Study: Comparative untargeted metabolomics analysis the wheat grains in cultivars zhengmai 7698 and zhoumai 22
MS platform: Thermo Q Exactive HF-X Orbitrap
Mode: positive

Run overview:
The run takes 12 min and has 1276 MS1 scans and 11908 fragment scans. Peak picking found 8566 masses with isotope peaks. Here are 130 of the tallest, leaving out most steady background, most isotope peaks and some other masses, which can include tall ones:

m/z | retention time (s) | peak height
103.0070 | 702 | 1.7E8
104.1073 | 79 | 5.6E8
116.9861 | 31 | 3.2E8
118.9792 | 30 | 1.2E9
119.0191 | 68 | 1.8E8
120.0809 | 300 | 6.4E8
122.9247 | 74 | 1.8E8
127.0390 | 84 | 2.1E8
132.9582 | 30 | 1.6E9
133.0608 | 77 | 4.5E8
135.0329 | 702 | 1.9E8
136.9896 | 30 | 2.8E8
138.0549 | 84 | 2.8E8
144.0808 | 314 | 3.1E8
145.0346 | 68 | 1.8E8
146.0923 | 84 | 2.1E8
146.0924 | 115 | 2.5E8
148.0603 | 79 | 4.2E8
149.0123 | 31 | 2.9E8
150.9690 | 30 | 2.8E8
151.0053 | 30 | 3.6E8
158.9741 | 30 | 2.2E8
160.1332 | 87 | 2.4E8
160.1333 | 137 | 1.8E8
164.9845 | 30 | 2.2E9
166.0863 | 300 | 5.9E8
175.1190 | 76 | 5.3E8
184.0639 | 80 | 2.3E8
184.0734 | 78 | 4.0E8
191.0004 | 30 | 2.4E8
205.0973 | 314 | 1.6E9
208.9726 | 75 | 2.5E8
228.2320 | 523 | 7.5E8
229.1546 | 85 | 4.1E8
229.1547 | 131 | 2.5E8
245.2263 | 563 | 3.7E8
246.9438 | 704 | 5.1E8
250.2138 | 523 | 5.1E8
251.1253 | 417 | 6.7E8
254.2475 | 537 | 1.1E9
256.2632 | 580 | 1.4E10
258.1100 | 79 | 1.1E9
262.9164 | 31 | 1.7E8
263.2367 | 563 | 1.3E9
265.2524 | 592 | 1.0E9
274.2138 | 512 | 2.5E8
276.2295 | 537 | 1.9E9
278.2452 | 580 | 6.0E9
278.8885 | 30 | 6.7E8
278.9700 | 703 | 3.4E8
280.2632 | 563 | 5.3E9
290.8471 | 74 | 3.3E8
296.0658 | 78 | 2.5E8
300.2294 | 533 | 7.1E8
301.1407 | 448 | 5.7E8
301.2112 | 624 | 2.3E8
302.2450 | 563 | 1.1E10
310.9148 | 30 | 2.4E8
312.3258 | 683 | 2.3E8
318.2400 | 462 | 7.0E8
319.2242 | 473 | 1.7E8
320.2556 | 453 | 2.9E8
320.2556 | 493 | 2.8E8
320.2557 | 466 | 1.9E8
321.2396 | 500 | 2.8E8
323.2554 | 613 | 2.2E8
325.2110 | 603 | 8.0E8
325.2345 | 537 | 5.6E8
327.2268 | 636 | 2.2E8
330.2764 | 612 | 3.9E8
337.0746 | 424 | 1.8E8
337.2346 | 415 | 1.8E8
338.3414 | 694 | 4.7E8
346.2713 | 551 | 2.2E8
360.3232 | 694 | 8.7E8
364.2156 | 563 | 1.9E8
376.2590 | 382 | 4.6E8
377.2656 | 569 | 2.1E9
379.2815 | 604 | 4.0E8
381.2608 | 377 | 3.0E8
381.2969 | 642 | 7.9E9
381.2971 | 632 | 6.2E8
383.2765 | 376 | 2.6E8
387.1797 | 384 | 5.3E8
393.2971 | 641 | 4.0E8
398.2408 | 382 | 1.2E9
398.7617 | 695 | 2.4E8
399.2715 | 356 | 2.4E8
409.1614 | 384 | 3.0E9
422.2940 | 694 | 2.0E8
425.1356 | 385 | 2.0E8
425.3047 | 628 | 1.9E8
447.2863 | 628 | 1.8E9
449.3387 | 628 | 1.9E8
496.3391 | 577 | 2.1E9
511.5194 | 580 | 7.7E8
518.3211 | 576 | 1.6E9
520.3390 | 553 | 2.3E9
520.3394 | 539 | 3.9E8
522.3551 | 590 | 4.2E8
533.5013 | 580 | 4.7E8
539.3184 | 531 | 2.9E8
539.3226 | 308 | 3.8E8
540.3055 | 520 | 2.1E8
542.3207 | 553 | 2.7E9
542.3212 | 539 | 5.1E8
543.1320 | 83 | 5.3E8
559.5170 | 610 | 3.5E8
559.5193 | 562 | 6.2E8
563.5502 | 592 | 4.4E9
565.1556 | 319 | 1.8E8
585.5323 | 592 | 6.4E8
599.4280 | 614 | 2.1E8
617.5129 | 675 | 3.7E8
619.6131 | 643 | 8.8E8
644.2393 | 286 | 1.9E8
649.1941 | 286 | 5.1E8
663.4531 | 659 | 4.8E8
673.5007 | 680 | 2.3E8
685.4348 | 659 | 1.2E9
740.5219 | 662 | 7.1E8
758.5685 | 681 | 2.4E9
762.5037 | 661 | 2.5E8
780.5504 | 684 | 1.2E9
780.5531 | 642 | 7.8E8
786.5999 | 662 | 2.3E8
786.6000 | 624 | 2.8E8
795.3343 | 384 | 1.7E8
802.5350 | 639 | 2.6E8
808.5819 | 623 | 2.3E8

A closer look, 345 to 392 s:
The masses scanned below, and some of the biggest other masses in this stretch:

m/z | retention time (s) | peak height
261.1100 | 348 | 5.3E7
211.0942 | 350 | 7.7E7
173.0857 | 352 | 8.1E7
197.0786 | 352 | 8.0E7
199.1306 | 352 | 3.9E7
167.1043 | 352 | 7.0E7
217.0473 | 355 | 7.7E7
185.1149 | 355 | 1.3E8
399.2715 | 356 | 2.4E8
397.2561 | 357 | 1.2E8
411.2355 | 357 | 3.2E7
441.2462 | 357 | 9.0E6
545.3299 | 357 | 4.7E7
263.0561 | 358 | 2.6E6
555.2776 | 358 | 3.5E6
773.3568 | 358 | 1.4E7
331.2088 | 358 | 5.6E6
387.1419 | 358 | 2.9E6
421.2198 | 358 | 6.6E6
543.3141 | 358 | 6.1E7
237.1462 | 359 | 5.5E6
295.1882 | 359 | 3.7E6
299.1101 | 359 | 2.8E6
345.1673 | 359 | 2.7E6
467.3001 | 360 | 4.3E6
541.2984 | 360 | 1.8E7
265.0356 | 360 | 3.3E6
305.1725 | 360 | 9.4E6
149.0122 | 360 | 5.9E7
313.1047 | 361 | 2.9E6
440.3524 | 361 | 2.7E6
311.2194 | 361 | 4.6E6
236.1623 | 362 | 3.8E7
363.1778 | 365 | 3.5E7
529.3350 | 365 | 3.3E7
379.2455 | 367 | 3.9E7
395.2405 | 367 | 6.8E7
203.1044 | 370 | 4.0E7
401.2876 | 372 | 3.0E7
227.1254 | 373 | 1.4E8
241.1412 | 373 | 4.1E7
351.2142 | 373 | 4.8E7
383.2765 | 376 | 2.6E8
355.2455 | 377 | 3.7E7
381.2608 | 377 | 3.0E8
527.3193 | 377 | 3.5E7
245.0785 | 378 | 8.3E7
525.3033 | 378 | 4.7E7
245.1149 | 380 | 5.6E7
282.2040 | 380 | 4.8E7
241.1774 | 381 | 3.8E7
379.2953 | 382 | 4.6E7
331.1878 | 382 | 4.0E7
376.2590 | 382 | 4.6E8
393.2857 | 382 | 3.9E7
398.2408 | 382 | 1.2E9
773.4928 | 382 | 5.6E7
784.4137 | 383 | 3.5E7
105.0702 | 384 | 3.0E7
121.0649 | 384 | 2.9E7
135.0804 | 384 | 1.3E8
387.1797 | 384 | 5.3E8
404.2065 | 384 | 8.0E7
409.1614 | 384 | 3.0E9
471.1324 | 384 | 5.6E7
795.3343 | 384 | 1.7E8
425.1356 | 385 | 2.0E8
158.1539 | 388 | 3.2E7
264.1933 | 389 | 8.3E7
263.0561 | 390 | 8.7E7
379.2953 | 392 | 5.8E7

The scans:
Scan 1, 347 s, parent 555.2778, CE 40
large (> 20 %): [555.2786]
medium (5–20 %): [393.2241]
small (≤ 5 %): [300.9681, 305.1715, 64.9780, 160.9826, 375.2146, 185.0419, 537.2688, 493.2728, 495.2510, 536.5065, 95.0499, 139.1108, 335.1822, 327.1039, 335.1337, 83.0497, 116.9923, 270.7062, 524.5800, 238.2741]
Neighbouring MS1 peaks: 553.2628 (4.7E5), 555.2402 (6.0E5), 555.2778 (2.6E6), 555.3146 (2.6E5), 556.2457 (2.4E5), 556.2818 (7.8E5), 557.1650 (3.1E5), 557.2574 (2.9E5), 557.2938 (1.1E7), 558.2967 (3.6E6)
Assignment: Ion formula probably C26H44NaO11+.

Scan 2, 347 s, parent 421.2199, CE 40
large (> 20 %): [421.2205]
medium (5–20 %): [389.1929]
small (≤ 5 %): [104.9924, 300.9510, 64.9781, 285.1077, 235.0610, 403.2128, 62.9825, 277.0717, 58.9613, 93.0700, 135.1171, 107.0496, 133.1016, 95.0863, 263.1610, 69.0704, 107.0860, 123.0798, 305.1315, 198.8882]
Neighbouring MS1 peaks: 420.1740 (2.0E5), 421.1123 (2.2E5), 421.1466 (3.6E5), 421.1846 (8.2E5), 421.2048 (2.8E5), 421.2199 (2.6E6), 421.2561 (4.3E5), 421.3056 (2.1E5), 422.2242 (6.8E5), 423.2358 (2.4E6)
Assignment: Ion formula probably C21H34NaO7+.

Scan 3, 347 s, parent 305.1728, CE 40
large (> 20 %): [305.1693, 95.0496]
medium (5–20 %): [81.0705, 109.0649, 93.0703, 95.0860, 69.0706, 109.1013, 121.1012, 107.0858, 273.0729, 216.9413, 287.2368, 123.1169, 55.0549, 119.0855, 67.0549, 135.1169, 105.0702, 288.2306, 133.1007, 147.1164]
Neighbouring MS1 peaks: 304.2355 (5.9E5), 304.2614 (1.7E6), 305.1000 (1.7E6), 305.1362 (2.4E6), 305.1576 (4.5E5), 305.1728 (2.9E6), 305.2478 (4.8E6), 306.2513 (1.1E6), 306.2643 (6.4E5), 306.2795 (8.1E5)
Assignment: By mass alone: 135.1169 C10H15+, 123.1169 C9H15+, 121.1012 C9H13+, 119.0855 C9H11+, 109.1013 C8H13+, 109.0649 C7H9O+, 107.0858 C8H11+, 105.0702 C8H9+, 95.0860 C7H11+, 95.0496 C6H7O+, 93.0703 C7H9+, 81.0705 C6H9+, 69.0706 C5H9+, 67.0549 C5H7+, 55.0549 C4H7+. No formula scored well. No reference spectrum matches. The spectrum may be mixed.

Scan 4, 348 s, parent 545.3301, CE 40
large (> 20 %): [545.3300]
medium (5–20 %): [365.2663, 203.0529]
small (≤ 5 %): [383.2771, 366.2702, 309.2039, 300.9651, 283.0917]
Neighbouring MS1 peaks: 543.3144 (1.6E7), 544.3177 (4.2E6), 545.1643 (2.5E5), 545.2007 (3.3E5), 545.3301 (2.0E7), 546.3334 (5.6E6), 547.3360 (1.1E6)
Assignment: Ion formula probably C26H50NaO10+. Confidence 0.66.
Peak formulas, by exact mass: 545.3300 precursor | 383.2771 C20H40NaO5+ | 365.2663 C20H38NaO4+ | 309.2039 C16H30NaO4+ | 203.0529 C6H12NaO6+

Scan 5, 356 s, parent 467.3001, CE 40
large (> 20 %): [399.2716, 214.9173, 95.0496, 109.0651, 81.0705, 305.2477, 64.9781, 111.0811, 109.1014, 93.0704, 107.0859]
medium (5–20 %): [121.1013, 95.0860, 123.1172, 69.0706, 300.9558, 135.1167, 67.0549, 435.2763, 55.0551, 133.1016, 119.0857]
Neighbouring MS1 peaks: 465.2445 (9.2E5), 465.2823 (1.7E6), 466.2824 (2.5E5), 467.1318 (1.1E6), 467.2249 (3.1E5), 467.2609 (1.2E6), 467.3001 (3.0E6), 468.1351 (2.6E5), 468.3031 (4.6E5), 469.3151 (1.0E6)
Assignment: Ion formula probably C26H43O7+. This ion alone may not settle the call. Confidence 0.89.
Peak formulas, by exact mass: 435.2763 C25H39O6+ (CH4O lost) | 305.2477 C20H33O2+ | 135.1167 C10H15+ | 133.1016 C10H13+ | 123.1172 C9H15+ | 121.1013 C9H13+ | 119.0857 C9H11+ | 111.0811 C7H11O+ | 109.1014 C8H13+ | 109.0651 C7H9O+ | 107.0859 C8H11+ | 95.0860 C7H11+ | 95.0496 C6H7O+ | 93.0704 C7H9+ | 81.0705 C6H9+ | 69.0706 C5H9+ | 67.0549 C5H7+ | 55.0551 C4H7+

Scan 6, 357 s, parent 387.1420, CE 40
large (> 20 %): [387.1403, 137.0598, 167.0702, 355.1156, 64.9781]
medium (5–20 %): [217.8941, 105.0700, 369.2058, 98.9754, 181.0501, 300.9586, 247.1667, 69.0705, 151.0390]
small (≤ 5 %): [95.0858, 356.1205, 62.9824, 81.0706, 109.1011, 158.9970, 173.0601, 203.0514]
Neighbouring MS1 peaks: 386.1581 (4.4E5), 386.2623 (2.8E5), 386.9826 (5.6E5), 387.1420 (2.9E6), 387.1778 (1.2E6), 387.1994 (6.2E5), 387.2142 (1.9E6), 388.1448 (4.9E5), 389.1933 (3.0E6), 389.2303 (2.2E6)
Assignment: Losses from the precursor: CH4O to 355.1156. By mass alone: 109.1011 C8H13+, 105.0700 C8H9+, 95.0858 C7H11+, 81.0706 C6H9+, 69.0705 C5H9+. No formula scored well. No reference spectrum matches. The spectrum may be mixed.

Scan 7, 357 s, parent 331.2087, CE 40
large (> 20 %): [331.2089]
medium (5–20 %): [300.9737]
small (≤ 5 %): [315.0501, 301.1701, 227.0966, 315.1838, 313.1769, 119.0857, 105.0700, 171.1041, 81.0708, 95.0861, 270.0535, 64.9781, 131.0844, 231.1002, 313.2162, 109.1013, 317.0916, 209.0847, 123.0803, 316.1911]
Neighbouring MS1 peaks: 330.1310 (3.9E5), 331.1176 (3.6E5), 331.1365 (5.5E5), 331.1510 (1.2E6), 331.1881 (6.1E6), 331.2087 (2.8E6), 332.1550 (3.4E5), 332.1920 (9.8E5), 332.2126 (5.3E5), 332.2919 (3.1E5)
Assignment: By mass alone: 119.0857 C9H11+, 109.1013 C8H13+, 105.0700 C8H9+, 95.0861 C7H11+, 81.0708 C6H9+. No formula scored well. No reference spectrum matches. The spectrum may be mixed.

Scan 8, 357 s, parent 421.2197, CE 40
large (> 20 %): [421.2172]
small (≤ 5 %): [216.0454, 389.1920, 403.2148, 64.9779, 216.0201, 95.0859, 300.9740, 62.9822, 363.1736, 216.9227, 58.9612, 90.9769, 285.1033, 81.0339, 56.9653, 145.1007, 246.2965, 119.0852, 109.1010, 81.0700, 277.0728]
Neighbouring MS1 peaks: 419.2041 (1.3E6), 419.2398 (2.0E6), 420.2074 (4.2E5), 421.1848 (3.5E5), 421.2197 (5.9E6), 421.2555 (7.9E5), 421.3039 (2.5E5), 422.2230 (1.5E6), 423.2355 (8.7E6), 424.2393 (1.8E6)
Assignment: By mass alone: 119.0852 C9H11+, 109.1010 C8H13+, 95.0859 C7H11+, 81.0700 C6H9+, 81.0339 C5H5O+. No formula scored well. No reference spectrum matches.

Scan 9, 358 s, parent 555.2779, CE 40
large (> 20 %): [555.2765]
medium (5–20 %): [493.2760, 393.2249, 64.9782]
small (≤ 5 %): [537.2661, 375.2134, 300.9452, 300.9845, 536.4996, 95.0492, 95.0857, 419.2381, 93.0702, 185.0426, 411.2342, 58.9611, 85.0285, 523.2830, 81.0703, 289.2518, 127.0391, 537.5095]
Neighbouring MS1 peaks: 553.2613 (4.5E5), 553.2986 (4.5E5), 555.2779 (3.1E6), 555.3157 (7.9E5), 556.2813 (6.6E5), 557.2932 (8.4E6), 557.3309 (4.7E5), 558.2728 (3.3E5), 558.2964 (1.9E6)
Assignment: Ion formula probably C26H44NaO11+. This scan alone may not settle the call.

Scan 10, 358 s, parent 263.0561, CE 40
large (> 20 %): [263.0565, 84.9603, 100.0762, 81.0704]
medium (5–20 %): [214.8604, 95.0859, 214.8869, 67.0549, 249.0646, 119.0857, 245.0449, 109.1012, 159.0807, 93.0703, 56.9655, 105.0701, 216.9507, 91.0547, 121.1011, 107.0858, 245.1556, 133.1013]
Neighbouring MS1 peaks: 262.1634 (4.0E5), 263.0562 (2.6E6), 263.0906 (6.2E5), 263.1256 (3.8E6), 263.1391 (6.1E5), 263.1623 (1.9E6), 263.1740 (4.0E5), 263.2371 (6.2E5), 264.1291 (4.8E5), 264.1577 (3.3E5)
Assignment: By mass alone: 105.0701 C8H9+, 100.0762 C5H10NO+, 93.0703 C7H9+, 91.0547 C7H7+, 67.0549 C5H7+. Possible markers: 91.0547 (benzyl or tropylium). No formula scored well. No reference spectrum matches. The spectrum may be mixed.

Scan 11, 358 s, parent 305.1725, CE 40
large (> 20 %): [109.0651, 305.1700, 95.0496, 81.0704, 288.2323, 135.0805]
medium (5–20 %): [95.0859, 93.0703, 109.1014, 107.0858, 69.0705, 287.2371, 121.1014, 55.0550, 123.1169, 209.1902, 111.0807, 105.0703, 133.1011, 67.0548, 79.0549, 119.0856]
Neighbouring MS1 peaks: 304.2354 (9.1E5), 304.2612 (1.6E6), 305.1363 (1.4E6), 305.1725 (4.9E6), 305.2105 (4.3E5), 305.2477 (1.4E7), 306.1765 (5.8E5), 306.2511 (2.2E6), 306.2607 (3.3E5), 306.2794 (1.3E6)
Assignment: By mass alone: 133.1011 C10H13+, 123.1169 C9H15+, 121.1014 C9H13+, 119.0856 C9H11+, 111.0807 C7H11O+, 109.1014 C8H13+, 109.0651 C7H9O+, 107.0858 C8H11+, 105.0703 C8H9+, 95.0859 C7H11+, 95.0496 C6H7O+, 93.0703 C7H9+, 81.0704 C6H9+, 79.0549 C6H7+, 69.0705 C5H9+, 67.0548 C5H7+, 55.0550 C4H7+. Tentative formulas, best first: C16H26NaO4+ 0.31. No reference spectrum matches. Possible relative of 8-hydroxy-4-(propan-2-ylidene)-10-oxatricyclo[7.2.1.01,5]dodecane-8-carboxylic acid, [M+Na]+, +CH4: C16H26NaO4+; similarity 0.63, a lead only. The spectrum may be mixed.

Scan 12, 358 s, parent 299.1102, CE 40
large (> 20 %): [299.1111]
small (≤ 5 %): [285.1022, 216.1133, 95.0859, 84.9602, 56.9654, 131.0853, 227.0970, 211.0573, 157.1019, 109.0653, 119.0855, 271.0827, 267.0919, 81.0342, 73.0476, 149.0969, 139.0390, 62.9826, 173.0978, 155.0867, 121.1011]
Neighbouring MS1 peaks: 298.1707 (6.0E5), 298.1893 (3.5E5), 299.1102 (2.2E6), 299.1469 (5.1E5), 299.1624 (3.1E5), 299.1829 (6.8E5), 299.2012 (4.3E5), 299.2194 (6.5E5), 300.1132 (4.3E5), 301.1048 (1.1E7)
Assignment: Ion formula probably C12H20NaO7+. The call may need more than this one scan. Confidence 0.82. The spectrum may be mixed.
Peak formulas, by exact mass: 299.1111 precursor | 211.0573 C8H12NaO5+ (C4H8O2 lost) | 157.1019 C12H13+ | 155.0867 C12H11+ | 149.0969 C10H13O+ | 139.0390 C7H7O3+ | 131.0853 C10H11+ | 121.1011 C9H13+ | 119.0855 C9H11+ | 109.0653 C7H9O+ | 95.0859 C7H11+ | 81.0342 C5H5O+
Candidates for C12H20O7 [M+Na]+, with the chance of each: Triethyl citrate, CCOC(=O)CC(O)(CC(=O)OCC)C(=O)OCC (0.35) | not listed (0.65)

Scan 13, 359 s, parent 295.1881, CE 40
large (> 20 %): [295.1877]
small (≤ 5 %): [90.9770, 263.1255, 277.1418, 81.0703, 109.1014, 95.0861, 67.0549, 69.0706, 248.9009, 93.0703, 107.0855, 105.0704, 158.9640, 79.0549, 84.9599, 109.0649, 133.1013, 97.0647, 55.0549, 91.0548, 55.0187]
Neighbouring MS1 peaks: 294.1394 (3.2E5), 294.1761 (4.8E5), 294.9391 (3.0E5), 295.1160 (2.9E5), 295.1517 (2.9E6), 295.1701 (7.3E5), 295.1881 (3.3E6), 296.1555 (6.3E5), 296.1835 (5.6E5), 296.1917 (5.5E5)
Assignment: By mass alone: 109.1014 C8H13+, 95.0861 C7H11+, 93.0703 C7H9+, 91.0548 C7H7+, 81.0703 C6H9+, 79.0549 C6H7+, 69.0706 C5H9+, 67.0549 C5H7+, 55.0549 C4H7+, 55.0187 C3H3O+. Possible markers: 91.0548 (benzyl or tropylium). No formula scored well. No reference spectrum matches. The spectrum may be mixed.

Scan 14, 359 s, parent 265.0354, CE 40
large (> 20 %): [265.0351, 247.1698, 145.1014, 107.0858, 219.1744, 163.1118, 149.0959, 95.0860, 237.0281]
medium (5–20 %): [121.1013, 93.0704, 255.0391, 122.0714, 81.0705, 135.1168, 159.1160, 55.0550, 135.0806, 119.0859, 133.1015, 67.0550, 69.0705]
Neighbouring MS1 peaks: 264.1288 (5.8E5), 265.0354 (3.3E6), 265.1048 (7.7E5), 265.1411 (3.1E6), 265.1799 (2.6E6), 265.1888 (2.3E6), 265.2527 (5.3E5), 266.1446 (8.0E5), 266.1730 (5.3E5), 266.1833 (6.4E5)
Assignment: By mass alone: 55.0550 C4H7+. No formula scored well. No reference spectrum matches. The spectrum may be mixed.

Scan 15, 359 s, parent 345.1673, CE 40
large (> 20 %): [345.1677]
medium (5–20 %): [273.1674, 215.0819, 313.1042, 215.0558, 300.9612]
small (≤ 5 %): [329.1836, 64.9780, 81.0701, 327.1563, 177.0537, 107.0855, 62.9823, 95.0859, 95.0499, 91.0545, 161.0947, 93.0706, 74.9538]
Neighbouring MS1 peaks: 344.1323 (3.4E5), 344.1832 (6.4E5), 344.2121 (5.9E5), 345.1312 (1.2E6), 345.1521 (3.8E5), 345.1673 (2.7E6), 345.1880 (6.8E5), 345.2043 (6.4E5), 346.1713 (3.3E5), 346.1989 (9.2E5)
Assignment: Ion formula probably C18H26NaO5+. This scan alone may not settle the call. The spectrum may be mixed.

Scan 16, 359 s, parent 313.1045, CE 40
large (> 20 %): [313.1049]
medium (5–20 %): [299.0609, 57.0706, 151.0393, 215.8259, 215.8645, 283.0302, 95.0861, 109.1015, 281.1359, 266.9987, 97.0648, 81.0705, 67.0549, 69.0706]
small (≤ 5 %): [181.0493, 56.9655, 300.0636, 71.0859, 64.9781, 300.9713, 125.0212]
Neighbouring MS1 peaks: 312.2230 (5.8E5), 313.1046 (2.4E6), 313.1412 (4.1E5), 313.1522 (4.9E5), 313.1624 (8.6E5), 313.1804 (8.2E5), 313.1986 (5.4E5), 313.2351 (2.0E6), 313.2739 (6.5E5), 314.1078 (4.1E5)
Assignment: By mass alone: 109.1015 C8H13+, 95.0861 C7H11+, 81.0705 C6H9+, 71.0859 C5H11+, 69.0706 C5H9+, 67.0549 C5H7+, 57.0706 C4H9+. No formula scored well. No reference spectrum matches. The spectrum may be mixed.

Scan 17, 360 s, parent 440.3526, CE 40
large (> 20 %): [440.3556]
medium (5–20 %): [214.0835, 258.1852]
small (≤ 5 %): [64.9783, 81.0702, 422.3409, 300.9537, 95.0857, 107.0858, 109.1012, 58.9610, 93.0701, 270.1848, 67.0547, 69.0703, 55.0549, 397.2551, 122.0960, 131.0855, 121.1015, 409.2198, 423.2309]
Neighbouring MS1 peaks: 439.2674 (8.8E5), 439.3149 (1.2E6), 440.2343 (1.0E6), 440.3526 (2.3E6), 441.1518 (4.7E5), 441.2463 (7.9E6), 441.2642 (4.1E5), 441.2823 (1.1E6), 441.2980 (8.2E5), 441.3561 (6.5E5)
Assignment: Ion formula probably C29H46NO2+. Confidence 0.63.
Peak formulas, by exact mass: 440.3556 precursor | 422.3409 C29H44NO+ (H2O lost) | 270.1848 C18H24NO+ | 258.1852 C17H24NO+ | 131.0855 C10H11+ | 122.0960 C8H12N+ | 121.1015 C9H13+ | 109.1012 C8H13+ | 107.0858 C8H11+ | 95.0857 C7H11+ | 93.0701 C7H9+ | 81.0702 C6H9+ | 69.0703 C5H9+ | 67.0547 C5H7+ | 55.0549 C4H7+

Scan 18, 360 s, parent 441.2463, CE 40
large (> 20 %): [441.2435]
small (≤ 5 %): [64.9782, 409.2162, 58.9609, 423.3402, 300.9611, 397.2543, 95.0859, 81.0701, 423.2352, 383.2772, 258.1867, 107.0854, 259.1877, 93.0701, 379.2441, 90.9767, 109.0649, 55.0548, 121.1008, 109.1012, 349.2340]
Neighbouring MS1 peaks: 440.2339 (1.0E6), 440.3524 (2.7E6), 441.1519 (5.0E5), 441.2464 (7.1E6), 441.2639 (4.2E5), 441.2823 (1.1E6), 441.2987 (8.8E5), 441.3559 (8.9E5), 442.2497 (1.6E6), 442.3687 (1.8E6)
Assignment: By mass alone: 121.1008 C9H13+, 109.1012 C8H13+, 107.0854 C8H11+, 95.0859 C7H11+, 93.0701 C7H9+, 81.0701 C6H9+, 55.0548 C4H7+. No formula scored well. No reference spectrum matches.

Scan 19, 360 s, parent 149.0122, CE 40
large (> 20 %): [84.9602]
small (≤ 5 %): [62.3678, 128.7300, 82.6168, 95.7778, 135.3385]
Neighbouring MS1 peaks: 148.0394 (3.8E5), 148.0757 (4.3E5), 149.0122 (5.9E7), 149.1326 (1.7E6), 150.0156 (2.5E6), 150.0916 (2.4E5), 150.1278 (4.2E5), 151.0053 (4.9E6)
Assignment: Probably not a sample metabolite as such: calcium adduct ion, CaC3H9O4+. This scan alone may not settle the call. Confidence 0.94.

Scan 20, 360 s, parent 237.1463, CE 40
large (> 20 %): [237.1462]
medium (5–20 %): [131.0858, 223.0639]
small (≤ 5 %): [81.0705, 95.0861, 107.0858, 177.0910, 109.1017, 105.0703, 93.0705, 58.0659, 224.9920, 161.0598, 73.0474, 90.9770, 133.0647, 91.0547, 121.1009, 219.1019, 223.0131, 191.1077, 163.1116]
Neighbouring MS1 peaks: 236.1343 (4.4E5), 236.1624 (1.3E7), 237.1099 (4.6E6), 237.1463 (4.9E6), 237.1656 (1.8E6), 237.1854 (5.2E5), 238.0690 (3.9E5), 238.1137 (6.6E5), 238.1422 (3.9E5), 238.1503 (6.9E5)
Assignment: Likely formula C12H22O3 ([M+Na]+, ion C12H22NaO3+). Confidence 0.78. The spectrum may be mixed.
Peak formulas, by exact mass: 237.1462 precursor | 163.1116 C11H15O+ | 131.0858 C10H11+ | 121.1009 C9H13+ | 109.1017 C8H13+ | 107.0858 C8H11+ | 105.0703 C8H9+ | 95.0861 C7H11+ | 93.0705 C7H9+ | 91.0547 C7H7+ | 81.0705 C6H9+

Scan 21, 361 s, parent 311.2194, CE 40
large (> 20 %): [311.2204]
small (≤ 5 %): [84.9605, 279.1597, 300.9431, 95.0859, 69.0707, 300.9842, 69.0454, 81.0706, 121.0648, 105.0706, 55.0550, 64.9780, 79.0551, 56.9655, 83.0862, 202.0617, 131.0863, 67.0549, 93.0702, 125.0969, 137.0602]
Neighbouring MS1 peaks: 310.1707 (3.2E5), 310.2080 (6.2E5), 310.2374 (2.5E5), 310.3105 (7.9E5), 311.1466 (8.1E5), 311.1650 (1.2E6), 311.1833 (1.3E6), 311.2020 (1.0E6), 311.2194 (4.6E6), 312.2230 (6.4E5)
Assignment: By mass alone: 105.0706 C8H9+, 95.0859 C7H11+, 93.0702 C7H9+, 83.0862 C6H11+, 81.0706 C6H9+, 79.0551 C6H7+, 69.0707 C5H9+, 69.0454 C3H5N2+, 67.0549 C5H7+, 55.0550 C4H7+. No formula scored well. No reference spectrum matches.

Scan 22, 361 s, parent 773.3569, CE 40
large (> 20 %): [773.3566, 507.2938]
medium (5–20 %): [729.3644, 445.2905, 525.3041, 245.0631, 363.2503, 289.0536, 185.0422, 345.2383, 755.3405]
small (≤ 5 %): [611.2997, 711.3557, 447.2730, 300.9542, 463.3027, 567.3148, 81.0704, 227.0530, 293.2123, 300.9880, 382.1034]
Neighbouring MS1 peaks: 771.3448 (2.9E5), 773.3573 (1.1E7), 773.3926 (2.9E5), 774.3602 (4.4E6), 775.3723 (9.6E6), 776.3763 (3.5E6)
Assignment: Likely formula C35H58O17 ([M+Na]+, ion C35H58NaO17+). Confidence 0.86.
Peak formulas, by exact mass: 773.3566 precursor | 711.3557 C34H56NaO14+ (CH2O3 lost) | 567.3148 C28H48NaO10+ | 525.3041 C26H46NaO9+ | 507.2938 C26H44NaO8+ | 463.3027 C25H44NaO6+ | 447.2730 C24H40NaO6+ | 363.2503 C20H36NaO4+ | 293.2123 C18H29O3+ | 289.0536 C9H14NaO9+ | 245.0631 C8H14NaO7+ | 227.0530 C8H12NaO6+ | 185.0422 C6H10NaO5+ | 81.0704 C6H9+

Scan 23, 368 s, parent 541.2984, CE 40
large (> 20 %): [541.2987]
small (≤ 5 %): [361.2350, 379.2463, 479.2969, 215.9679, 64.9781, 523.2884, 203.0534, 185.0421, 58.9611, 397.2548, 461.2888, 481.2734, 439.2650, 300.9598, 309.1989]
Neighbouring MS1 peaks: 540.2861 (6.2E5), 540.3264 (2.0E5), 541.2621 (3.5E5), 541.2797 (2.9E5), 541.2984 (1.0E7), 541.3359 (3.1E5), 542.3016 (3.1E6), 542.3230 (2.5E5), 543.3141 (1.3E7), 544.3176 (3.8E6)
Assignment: Likely formula C26H46O10 ([M+Na]+, ion C26H46NaO10+). Confidence 0.97.
Peak formulas, by exact mass: 541.2987 precursor | 523.2884 C26H44NaO9+ (H2O lost) | 461.2888 C25H42NaO6+ (CH4O4 lost) | 379.2463 C20H36NaO5+ | 361.2350 C20H34NaO4+ | 203.0534 C6H12NaO6+ | 185.0421 C6H10NaO5+

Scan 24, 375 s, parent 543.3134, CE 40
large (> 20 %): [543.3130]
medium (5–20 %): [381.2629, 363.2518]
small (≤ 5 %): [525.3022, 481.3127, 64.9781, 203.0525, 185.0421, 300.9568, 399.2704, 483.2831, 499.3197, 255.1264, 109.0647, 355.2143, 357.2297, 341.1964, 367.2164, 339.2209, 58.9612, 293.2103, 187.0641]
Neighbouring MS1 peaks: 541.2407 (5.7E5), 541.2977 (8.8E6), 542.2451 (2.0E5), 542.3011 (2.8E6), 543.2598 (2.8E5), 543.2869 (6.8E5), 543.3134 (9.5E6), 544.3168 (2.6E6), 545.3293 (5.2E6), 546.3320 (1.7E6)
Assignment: Likely formula C26H48O10 ([M+Na]+, ion C26H48NaO10+). Confidence 0.94.
Peak formulas, by exact mass: 543.3130 precursor | 481.3127 C25H46NaO7+ (CH2O3 lost) | 381.2629 C20H38NaO5+ | 363.2518 C20H36NaO4+ | 357.2297 C19H33O6+ | 341.1964 C18H29O6+ | 293.2103 C16H30NaO3+ | 203.0525 C6H12NaO6+ | 185.0421 C6H10NaO5+ | 109.0647 C7H9O+

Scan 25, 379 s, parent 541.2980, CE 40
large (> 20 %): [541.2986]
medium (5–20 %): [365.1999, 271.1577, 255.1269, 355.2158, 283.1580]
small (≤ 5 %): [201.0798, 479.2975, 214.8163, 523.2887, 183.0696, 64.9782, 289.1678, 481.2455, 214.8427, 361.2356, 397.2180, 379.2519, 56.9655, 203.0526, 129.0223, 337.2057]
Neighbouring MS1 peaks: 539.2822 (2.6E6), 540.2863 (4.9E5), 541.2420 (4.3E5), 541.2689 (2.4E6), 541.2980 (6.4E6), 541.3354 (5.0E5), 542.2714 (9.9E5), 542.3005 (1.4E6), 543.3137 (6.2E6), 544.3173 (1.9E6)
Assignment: Composition C26H46NaO10+; not identified further. This scan alone may not settle the call.

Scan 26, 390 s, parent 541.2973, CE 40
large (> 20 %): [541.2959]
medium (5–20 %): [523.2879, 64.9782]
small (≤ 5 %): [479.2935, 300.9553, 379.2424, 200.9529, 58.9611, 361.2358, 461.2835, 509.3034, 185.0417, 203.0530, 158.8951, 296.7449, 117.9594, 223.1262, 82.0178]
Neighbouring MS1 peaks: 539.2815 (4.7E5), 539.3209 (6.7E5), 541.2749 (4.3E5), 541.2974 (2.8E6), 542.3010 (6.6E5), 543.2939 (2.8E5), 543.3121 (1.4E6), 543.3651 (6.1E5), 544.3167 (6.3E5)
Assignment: Losses from the precursor: H2O to 523.2879. Tentative formulas, best first: C26H46N4O4PS+ 0.72. Top candidate: [M+H]+ of C26H45N4O4PS. If C26H46N4O4PS+: assigned product ions: 523.2879 C26H44N4O3PS+, 361.2358 C16H34N4O3P+, 185.0417 C12H9S+. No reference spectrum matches.

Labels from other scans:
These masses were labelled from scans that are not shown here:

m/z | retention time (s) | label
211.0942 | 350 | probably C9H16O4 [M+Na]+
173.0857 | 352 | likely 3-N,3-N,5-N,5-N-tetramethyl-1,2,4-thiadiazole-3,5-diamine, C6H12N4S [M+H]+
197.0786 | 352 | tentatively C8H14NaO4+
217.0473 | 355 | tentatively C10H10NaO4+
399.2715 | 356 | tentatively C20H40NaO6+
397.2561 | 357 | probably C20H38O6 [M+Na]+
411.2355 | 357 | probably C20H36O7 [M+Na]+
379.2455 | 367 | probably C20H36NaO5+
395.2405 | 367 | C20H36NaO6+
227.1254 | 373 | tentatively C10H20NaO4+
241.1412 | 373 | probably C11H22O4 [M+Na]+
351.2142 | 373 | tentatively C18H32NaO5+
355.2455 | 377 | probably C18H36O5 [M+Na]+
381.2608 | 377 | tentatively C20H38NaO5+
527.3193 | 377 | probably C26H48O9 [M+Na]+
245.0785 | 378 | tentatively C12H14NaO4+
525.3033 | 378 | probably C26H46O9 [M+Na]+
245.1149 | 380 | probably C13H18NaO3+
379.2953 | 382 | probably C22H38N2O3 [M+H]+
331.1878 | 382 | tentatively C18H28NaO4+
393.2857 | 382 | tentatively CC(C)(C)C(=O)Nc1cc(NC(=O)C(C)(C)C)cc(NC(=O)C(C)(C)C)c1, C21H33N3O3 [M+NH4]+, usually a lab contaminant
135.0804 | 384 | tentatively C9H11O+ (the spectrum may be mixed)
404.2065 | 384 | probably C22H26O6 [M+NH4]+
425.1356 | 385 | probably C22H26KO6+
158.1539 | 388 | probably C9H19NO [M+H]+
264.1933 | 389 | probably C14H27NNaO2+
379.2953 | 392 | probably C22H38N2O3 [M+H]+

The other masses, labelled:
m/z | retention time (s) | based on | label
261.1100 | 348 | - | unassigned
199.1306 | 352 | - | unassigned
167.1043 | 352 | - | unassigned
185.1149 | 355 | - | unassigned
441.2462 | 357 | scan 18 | unassigned
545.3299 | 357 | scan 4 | tentatively C26H50NaO10+
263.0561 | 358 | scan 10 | unassigned
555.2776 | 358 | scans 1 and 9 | tentatively C26H44NaO11+
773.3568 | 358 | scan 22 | probably C35H58O17 [M+Na]+
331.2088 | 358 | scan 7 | unassigned
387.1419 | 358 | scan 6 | unassigned
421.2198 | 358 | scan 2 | tentatively C21H34NaO7+
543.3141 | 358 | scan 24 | probably C26H48O10 [M+Na]+
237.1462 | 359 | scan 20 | probably C12H22O3 [M+Na]+ (the spectrum may be mixed)
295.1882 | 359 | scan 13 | unassigned
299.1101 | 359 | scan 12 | tentatively C12H20NaO7+ (the spectrum may be mixed)
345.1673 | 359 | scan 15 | tentatively C18H26NaO5+ (the spectrum may be mixed)
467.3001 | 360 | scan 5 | tentatively C26H43O7+
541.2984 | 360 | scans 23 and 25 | probably C26H46O10 [M+Na]+
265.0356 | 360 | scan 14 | unassigned
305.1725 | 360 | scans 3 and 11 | unassigned
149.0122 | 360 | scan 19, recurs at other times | probably a calcium adduct ion (perhaps background, or a peak's tail)
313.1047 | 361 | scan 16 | unassigned
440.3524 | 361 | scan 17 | tentatively C29H46NO2+
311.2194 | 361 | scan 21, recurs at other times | unassigned (perhaps background, or a peak's tail)
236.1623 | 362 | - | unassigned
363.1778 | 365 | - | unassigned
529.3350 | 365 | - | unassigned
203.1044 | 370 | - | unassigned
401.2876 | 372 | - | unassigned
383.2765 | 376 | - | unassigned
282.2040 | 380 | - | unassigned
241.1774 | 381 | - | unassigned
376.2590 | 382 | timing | probably [M+H]+ of the molecule that gives 393.2857 (C21H33N3O3), usually a lab contaminant
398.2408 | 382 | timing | probably [M+Na]+ of the molecule that gives 393.2857 (C21H33N3O3), usually a lab contaminant
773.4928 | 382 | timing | probably [2M+Na]+ of the molecule that gives 393.2857 (C21H33N3O3), usually a lab contaminant
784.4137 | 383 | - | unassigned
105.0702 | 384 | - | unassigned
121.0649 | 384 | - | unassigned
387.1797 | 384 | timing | probably [M+H]+ of the molecule that gives 404.2065 (C22H26O6)
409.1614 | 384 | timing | probably [M+Na]+ of the molecule that gives 404.2065 (C22H26O6)
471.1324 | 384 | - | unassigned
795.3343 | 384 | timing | probably [2M+Na]+ of the molecule that gives 404.2065 (C22H26O6)
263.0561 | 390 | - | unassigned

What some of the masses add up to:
- At 382 s, 4 masses probably come from one molecule, tentatively CC(C)(C)C(=O)Nc1cc(NC(=O)C(C)(C)C)cc(NC(=O)C(C)(C)C)c1 (C21H33N3O3), usually a lab contaminant: 393.2857 [M+NH4]+, 376.2590 [M+H]+, 398.2408 [M+Na]+ and 773.4928 [2M+Na]+.
- At 384 s, 4 masses probably come from one molecule, C22H26O6: 404.2065 [M+NH4]+, 387.1797 [M+H]+, 409.1614 [M+Na]+ and 795.3343 [2M+Na]+.